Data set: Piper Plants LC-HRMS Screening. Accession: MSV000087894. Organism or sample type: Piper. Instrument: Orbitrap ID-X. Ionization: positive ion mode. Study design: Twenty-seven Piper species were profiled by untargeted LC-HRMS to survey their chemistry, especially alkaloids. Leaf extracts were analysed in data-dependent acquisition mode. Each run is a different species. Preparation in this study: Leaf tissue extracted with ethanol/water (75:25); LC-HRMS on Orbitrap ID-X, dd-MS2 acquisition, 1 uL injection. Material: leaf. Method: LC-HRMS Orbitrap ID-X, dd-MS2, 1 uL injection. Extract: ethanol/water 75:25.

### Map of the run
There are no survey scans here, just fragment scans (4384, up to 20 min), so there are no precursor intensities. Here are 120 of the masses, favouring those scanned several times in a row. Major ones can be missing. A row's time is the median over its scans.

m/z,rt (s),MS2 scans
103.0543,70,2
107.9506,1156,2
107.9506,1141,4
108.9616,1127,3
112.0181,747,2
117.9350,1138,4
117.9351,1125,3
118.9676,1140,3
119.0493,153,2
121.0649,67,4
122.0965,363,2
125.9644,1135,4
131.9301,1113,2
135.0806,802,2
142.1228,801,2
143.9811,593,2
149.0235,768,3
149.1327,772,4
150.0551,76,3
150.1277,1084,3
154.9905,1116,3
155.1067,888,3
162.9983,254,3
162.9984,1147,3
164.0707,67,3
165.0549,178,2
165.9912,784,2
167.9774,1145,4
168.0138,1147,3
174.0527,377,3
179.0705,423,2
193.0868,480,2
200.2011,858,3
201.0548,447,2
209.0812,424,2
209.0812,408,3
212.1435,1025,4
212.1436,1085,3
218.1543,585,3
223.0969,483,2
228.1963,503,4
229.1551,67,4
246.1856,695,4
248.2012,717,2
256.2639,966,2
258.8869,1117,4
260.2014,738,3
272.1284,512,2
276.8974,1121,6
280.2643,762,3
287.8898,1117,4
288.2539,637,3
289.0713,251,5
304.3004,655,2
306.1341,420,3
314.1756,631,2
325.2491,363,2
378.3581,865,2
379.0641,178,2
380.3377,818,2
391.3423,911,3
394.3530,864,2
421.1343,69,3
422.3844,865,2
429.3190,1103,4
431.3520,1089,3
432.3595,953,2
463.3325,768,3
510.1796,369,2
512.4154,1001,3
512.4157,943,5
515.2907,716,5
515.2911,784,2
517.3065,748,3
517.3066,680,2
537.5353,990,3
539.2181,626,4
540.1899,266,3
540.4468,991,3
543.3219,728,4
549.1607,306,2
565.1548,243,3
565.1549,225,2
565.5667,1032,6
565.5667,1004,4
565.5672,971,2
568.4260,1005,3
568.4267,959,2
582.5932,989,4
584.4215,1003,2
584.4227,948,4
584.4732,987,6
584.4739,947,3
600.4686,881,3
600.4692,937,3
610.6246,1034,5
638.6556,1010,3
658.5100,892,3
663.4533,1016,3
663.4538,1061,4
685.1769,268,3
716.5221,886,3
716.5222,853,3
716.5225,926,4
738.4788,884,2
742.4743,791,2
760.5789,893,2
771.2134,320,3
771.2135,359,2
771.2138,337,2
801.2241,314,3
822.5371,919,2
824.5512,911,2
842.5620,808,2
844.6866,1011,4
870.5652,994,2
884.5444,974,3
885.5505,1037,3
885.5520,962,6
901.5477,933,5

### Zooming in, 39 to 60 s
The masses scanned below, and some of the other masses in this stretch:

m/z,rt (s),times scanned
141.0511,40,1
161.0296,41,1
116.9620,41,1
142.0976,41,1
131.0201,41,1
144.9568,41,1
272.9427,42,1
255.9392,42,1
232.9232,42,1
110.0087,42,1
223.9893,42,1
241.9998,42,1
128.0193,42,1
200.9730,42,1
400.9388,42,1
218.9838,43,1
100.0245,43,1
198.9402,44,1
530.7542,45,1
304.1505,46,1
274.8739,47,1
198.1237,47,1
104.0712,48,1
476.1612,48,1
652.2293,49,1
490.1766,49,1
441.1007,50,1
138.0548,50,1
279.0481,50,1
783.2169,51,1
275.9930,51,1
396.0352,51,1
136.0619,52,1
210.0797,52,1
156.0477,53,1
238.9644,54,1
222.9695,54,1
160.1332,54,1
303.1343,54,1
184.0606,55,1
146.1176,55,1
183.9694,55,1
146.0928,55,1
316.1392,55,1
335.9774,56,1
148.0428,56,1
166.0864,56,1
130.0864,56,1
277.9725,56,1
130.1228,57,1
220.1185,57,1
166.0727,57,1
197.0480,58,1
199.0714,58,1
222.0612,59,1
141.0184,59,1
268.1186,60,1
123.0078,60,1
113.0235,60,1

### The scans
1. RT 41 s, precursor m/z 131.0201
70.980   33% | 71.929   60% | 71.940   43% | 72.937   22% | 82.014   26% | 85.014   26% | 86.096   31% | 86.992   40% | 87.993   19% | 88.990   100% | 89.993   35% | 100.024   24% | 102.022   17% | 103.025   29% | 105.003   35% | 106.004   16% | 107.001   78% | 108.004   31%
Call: Losses from the precursor: CO to 103.025, CH2O2 to 85.014. No formula scored well. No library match.

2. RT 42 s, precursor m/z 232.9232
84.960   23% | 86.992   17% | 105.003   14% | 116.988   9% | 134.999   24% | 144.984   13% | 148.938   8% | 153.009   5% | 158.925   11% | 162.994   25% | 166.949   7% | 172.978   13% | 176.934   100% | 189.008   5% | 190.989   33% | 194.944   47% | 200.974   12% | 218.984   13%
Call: Reads as inorganic or metal-containing ion.

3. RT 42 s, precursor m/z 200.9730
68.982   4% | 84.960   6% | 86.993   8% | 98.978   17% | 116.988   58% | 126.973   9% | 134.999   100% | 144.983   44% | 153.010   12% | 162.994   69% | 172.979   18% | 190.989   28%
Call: Ion formula probably C11H2ClO2+. Much of the strong signal is not assigned to this ion.

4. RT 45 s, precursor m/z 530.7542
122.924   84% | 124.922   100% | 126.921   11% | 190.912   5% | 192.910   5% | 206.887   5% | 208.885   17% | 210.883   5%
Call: Reads as inorganic or metal-containing ion.

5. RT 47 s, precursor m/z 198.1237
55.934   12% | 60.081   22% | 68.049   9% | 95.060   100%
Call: [M+H]+ of C9H15N3O2, probably Hercynine, C[N+](C)(C)C(Cc1cnc[nH]1)C(=O)[O-]. Likely class: Carboxylic acids and derivatives.
Possible structures for C9H15N3O2 [M+H]+ (probability):
  Hercynine, C[N+](C)(C)C(Cc1cnc[nH]1)C(=O)[O-] (0.79)
  not listed (0.21)
Fragment ions:
  60.081: C3H10N+ protonated trimethylamine
  68.049: C4H6N+
  95.060: C5H7N2+

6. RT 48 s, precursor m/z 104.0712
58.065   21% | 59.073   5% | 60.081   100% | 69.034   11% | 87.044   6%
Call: Ion C4H10NO2+, likely [M+H]+ of C4H9NO2; structure open.
Fragment ions:
  58.065: C3H8N+ (CH2O2 lost)
  60.081: C3H10N+ (CO2 lost)
  69.034: C4H5O+ (H2O + NH3 lost)
  87.044: C4H7O2+ (NH3 lost)

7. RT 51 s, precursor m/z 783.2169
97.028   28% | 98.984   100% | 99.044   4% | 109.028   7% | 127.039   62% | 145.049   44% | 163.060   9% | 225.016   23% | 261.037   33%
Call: Low-mass fragments fit 163.060 C6H11O5+, 145.049 C6H9O4+, 127.039 C6H7O3+, 109.028 C6H5O2+, 97.028 C5H5O2+. No formula scored well. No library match.

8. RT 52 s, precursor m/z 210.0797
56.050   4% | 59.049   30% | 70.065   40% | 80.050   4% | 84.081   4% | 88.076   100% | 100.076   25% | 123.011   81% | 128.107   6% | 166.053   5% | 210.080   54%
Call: [M+H]+ of C7H15NO4S, probably 3[N-Morpholino]propane sulfonic acid, O=S(=O)(O)CCCN1CCOCC1. Likely class: Oxazinanes.
Possible structures for C7H15NO4S [M+H]+ (probability):
  3[N-Morpholino]propane sulfonic acid, O=S(=O)(O)CCCN1CCOCC1 (0.84)
  not listed (0.16)
Fragment ions:
  56.050: C3H6N+
  59.049: C3H7O+
  70.065: C4H8N+
  80.050: C5H6N+
  84.081: C5H10N+
  88.076: C4H10NO+
  100.076: C5H10NO+ methylene-morpholinium
  123.011: C3H7O3S+ (C4H9NO lost)
  128.107: C7H14NO+ (H2O3S lost)
  166.053: C5H12NO3S+ (C2H4O lost)
  210.080: precursor

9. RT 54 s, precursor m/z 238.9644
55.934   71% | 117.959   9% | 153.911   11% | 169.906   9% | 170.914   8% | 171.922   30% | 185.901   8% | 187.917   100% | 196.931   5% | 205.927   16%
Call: Reads as inorganic or metal-containing ion.

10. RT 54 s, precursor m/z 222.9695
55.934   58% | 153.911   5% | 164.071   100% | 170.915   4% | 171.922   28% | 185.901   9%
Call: Reads as inorganic or metal-containing ion.

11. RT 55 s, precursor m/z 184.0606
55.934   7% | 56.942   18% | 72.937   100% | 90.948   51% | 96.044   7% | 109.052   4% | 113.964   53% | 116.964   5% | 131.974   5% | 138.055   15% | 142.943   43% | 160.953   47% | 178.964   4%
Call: Composition C8H10NO4+; not identified further. This scan alone may not settle the call. Much of the strong signal is not assigned to this ion.

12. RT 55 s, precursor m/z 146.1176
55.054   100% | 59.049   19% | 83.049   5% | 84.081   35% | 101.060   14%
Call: Composition C7H16NO2+; not identified further.
Fragment ions:
  55.054: C4H7+ (C3H9NO2 lost)
  59.049: C3H7O+ (C4H9NO lost)
  83.049: C5H7O+
  84.081: C5H10N+ (C2H6O2 lost)
  101.060: C5H9O2+ (C2H7N lost)

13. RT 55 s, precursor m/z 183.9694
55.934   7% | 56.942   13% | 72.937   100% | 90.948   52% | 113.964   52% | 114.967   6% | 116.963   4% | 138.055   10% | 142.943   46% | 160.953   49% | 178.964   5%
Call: Reads as inorganic or metal-containing ion.

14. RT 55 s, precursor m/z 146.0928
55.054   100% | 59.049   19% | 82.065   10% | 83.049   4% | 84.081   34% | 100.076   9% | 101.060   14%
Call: Ion C5H12N3O2+, likely [M+H]+ of C5H11N3O2; structure open.
Fragment ions:
  55.054: C4H7+ (CH5N3O2 lost)
  59.049: C3H7O+ (C2H5N3O lost)

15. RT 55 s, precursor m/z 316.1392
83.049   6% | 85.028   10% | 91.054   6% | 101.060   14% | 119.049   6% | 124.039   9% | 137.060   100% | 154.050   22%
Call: Composition C14H22NO7+; not identified further.
Fragment ions:
  83.049: C5H7O+
  85.028: C4H5O2+
  91.054: C7H7+
  101.060: C5H9O2+
  119.049: C8H7O+
  124.039: C6H6NO2+
  137.060: C8H9O2+
  154.050: C7H8NO3+

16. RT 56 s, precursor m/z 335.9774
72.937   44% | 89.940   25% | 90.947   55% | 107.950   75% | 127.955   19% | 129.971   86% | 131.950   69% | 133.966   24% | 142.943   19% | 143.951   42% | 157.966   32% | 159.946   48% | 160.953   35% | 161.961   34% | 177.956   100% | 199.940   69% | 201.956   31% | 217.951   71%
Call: Reads as inorganic or metal-containing ion.

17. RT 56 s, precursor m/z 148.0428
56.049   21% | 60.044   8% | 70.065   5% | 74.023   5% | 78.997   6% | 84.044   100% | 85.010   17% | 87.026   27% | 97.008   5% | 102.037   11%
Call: Composition C5H10NO2S+; not identified further.
Fragment ions:
  56.049: C3H6N+ (C2H4O2S lost)
  60.044: C2H6NO+ (C3H4OS lost)
  70.065: C4H8N+ (CH2O2S lost)
  74.023: C2H4NO2+ (C3H6S lost)
  84.044: C4H6NO+ (CH4OS lost)
  85.010: C4H5S+ (CH5NO2 lost)
  87.026: C4H7S+ (CH3NO2 lost)
  102.037: C4H8NS+ (CH2O2 lost)

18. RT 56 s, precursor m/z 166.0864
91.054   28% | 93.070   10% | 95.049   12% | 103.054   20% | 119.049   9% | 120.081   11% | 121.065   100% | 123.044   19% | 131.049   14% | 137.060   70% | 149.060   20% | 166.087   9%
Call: Composition C9H12NO2+; not identified further. Likely class: Tetrahydroisoquinolines.
Fragment ions:
  91.054: C7H7+ (C2H5NO2 lost)
  93.070: C7H9+ (C2H3NO2 lost)
  95.049: C6H7O+ (C3H5NO lost)
  103.054: C8H7+ (CH5NO2 lost)
  119.049: C8H7O+ (CH5NO lost)
  120.081: C8H10N+ (CH2O2 lost)
  121.065: C8H9O+ (CH3NO lost)
  123.044: C7H7O2+ (C2H5N lost)
  131.049: C9H7O+ (H2O + NH3 lost)
  137.060: C8H9O2+ (CH3N lost)
  149.060: C9H9O2+ (NH3 lost)
  166.087: precursor

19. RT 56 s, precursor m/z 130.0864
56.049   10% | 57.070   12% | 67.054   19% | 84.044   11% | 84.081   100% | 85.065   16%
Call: [M+H]+ of C6H11NO2. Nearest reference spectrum Pipecolic acid, O=C(O)C1CCCCN1; the fit is partial, so an isomer is as likely. Alternative with the same formula: cycloleucine (NC1(C(=O)O)CCCC1). Class: Carboxylic acids and derivatives.
Fragment ions:
  56.049: C3H6N+ (C3H6O2 lost)
  57.070: C4H9+ (C2H3NO2 lost)
  84.044: C4H6NO+ (C2H6O lost)
  84.081: C5H10N+ (CH2O2 lost)

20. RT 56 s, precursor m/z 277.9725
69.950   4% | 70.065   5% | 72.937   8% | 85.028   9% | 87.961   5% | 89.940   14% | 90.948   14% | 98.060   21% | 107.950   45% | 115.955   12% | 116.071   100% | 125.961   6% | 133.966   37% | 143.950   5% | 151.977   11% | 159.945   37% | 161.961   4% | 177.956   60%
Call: Reads as inorganic or metal-containing ion.

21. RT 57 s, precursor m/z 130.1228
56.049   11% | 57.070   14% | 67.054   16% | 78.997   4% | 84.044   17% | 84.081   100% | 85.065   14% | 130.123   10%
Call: Ion C7H16NO+, likely [M+H]+ of C7H15NO; structure open.
Fragment ions:
  56.049: C3H6N+ (C4H10O lost)
  57.070: C4H9+ (C3H7NO lost)
  67.054: C5H7+
  84.081: C5H10N+ (C2H6O lost)
  85.065: C5H9O+ (C2H7N lost)
  130.123: precursor

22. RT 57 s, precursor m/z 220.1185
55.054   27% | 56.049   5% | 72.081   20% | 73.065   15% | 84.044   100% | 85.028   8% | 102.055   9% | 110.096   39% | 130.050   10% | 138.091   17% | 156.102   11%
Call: Ion C9H18NO5+, likely [M+H]+ of C9H17NO5; structure open. Likely class: Carboxylic acids and derivatives.
Fragment ions:
  55.054: C4H7+
  56.049: C3H6N+
  72.081: C4H10N+
  73.065: C4H9O+
  84.044: C4H6NO+
  85.028: C4H5O2+
  102.055: C4H8NO2+
  110.096: C7H12N+
  130.050: C5H8NO3+ (C4H10O2 lost)
  138.091: C8H12NO+
  156.102: C8H14NO2+ (CH2O2 + H2O lost)

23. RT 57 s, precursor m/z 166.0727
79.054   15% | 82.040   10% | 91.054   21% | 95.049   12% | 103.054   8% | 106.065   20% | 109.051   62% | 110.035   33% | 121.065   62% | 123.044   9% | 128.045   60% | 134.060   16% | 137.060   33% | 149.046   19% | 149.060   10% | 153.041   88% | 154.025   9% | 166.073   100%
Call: Ion C6H8N5O+, likely [M+H]+ of C6H7N5O; structure open.

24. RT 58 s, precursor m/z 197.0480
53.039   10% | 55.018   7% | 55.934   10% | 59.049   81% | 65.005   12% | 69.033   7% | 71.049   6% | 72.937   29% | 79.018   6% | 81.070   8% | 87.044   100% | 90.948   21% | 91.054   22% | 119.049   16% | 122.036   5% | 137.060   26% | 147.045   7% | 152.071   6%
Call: Losses from the precursor: C5H8O4 to 65.005. Low-mass fragments fit 91.054 C7H7+, 87.044 C4H7O2+, 81.070 C6H9+, 79.018 C5H3O+, 71.049 C4H7O+, 69.033 C4H5O+, 59.049 C3H7O+, 55.018 C3H3O+, 53.039 C4H5+. Possible markers: 91.054 (benzyl or tropylium). Tentative formulas, best first: C6H13O5S+ 0.23. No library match.

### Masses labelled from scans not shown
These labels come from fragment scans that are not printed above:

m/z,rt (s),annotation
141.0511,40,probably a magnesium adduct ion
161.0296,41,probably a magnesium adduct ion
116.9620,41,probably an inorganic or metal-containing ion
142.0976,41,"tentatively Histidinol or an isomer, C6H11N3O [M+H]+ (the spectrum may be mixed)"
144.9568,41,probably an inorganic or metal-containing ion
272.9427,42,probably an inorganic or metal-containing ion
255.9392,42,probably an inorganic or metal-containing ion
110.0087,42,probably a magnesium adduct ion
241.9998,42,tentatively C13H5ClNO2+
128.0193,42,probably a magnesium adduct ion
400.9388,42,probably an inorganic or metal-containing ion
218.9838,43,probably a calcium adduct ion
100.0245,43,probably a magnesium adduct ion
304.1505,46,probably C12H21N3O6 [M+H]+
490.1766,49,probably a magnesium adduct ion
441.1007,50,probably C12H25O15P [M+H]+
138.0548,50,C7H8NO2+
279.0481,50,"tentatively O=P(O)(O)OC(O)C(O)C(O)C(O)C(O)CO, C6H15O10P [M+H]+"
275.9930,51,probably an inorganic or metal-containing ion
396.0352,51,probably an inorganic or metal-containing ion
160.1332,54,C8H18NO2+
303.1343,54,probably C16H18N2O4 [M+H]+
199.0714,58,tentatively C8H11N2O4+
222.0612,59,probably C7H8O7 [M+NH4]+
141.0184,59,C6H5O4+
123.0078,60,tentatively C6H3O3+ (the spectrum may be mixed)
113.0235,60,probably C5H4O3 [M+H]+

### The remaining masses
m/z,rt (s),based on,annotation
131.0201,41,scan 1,unknown
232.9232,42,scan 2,probably an inorganic or metal-containing ion
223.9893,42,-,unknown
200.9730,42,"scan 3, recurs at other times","tentatively C11H2ClO2+ (the spectrum may be mixed) (perhaps background, or a peak's tail)"
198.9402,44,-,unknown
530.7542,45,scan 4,probably an inorganic or metal-containing ion
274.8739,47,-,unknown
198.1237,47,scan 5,"likely Hercynine, C9H15N3O2 [M+H]+"
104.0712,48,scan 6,probably C4H9NO2 [M+H]+
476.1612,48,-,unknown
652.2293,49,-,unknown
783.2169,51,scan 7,unknown
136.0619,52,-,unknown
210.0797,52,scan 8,"likely 3[N-Morpholino]propane sulfonic acid, C7H15NO4S [M+H]+, usually a lab contaminant"
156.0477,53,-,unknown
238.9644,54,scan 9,probably an inorganic or metal-containing ion
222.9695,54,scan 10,probably an inorganic or metal-containing ion
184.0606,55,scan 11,probably C8H10NO4+ (the spectrum may be mixed)
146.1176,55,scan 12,C7H16NO2+
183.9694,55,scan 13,probably an inorganic or metal-containing ion
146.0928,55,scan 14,probably C5H11N3O2 [M+H]+
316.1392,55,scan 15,C14H22NO7+
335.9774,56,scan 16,probably an inorganic or metal-containing ion
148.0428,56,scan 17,C5H10NO2S+
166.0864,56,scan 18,C9H12NO2+
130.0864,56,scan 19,"tentatively Pipecolic acid or an isomer, C6H11NO2 [M+H]+"
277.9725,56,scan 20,probably an inorganic or metal-containing ion
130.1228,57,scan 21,probably C7H15NO [M+H]+
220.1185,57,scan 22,probably C9H17NO5 [M+H]+
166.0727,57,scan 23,probably C6H7N5O [M+H]+
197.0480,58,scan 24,unknown
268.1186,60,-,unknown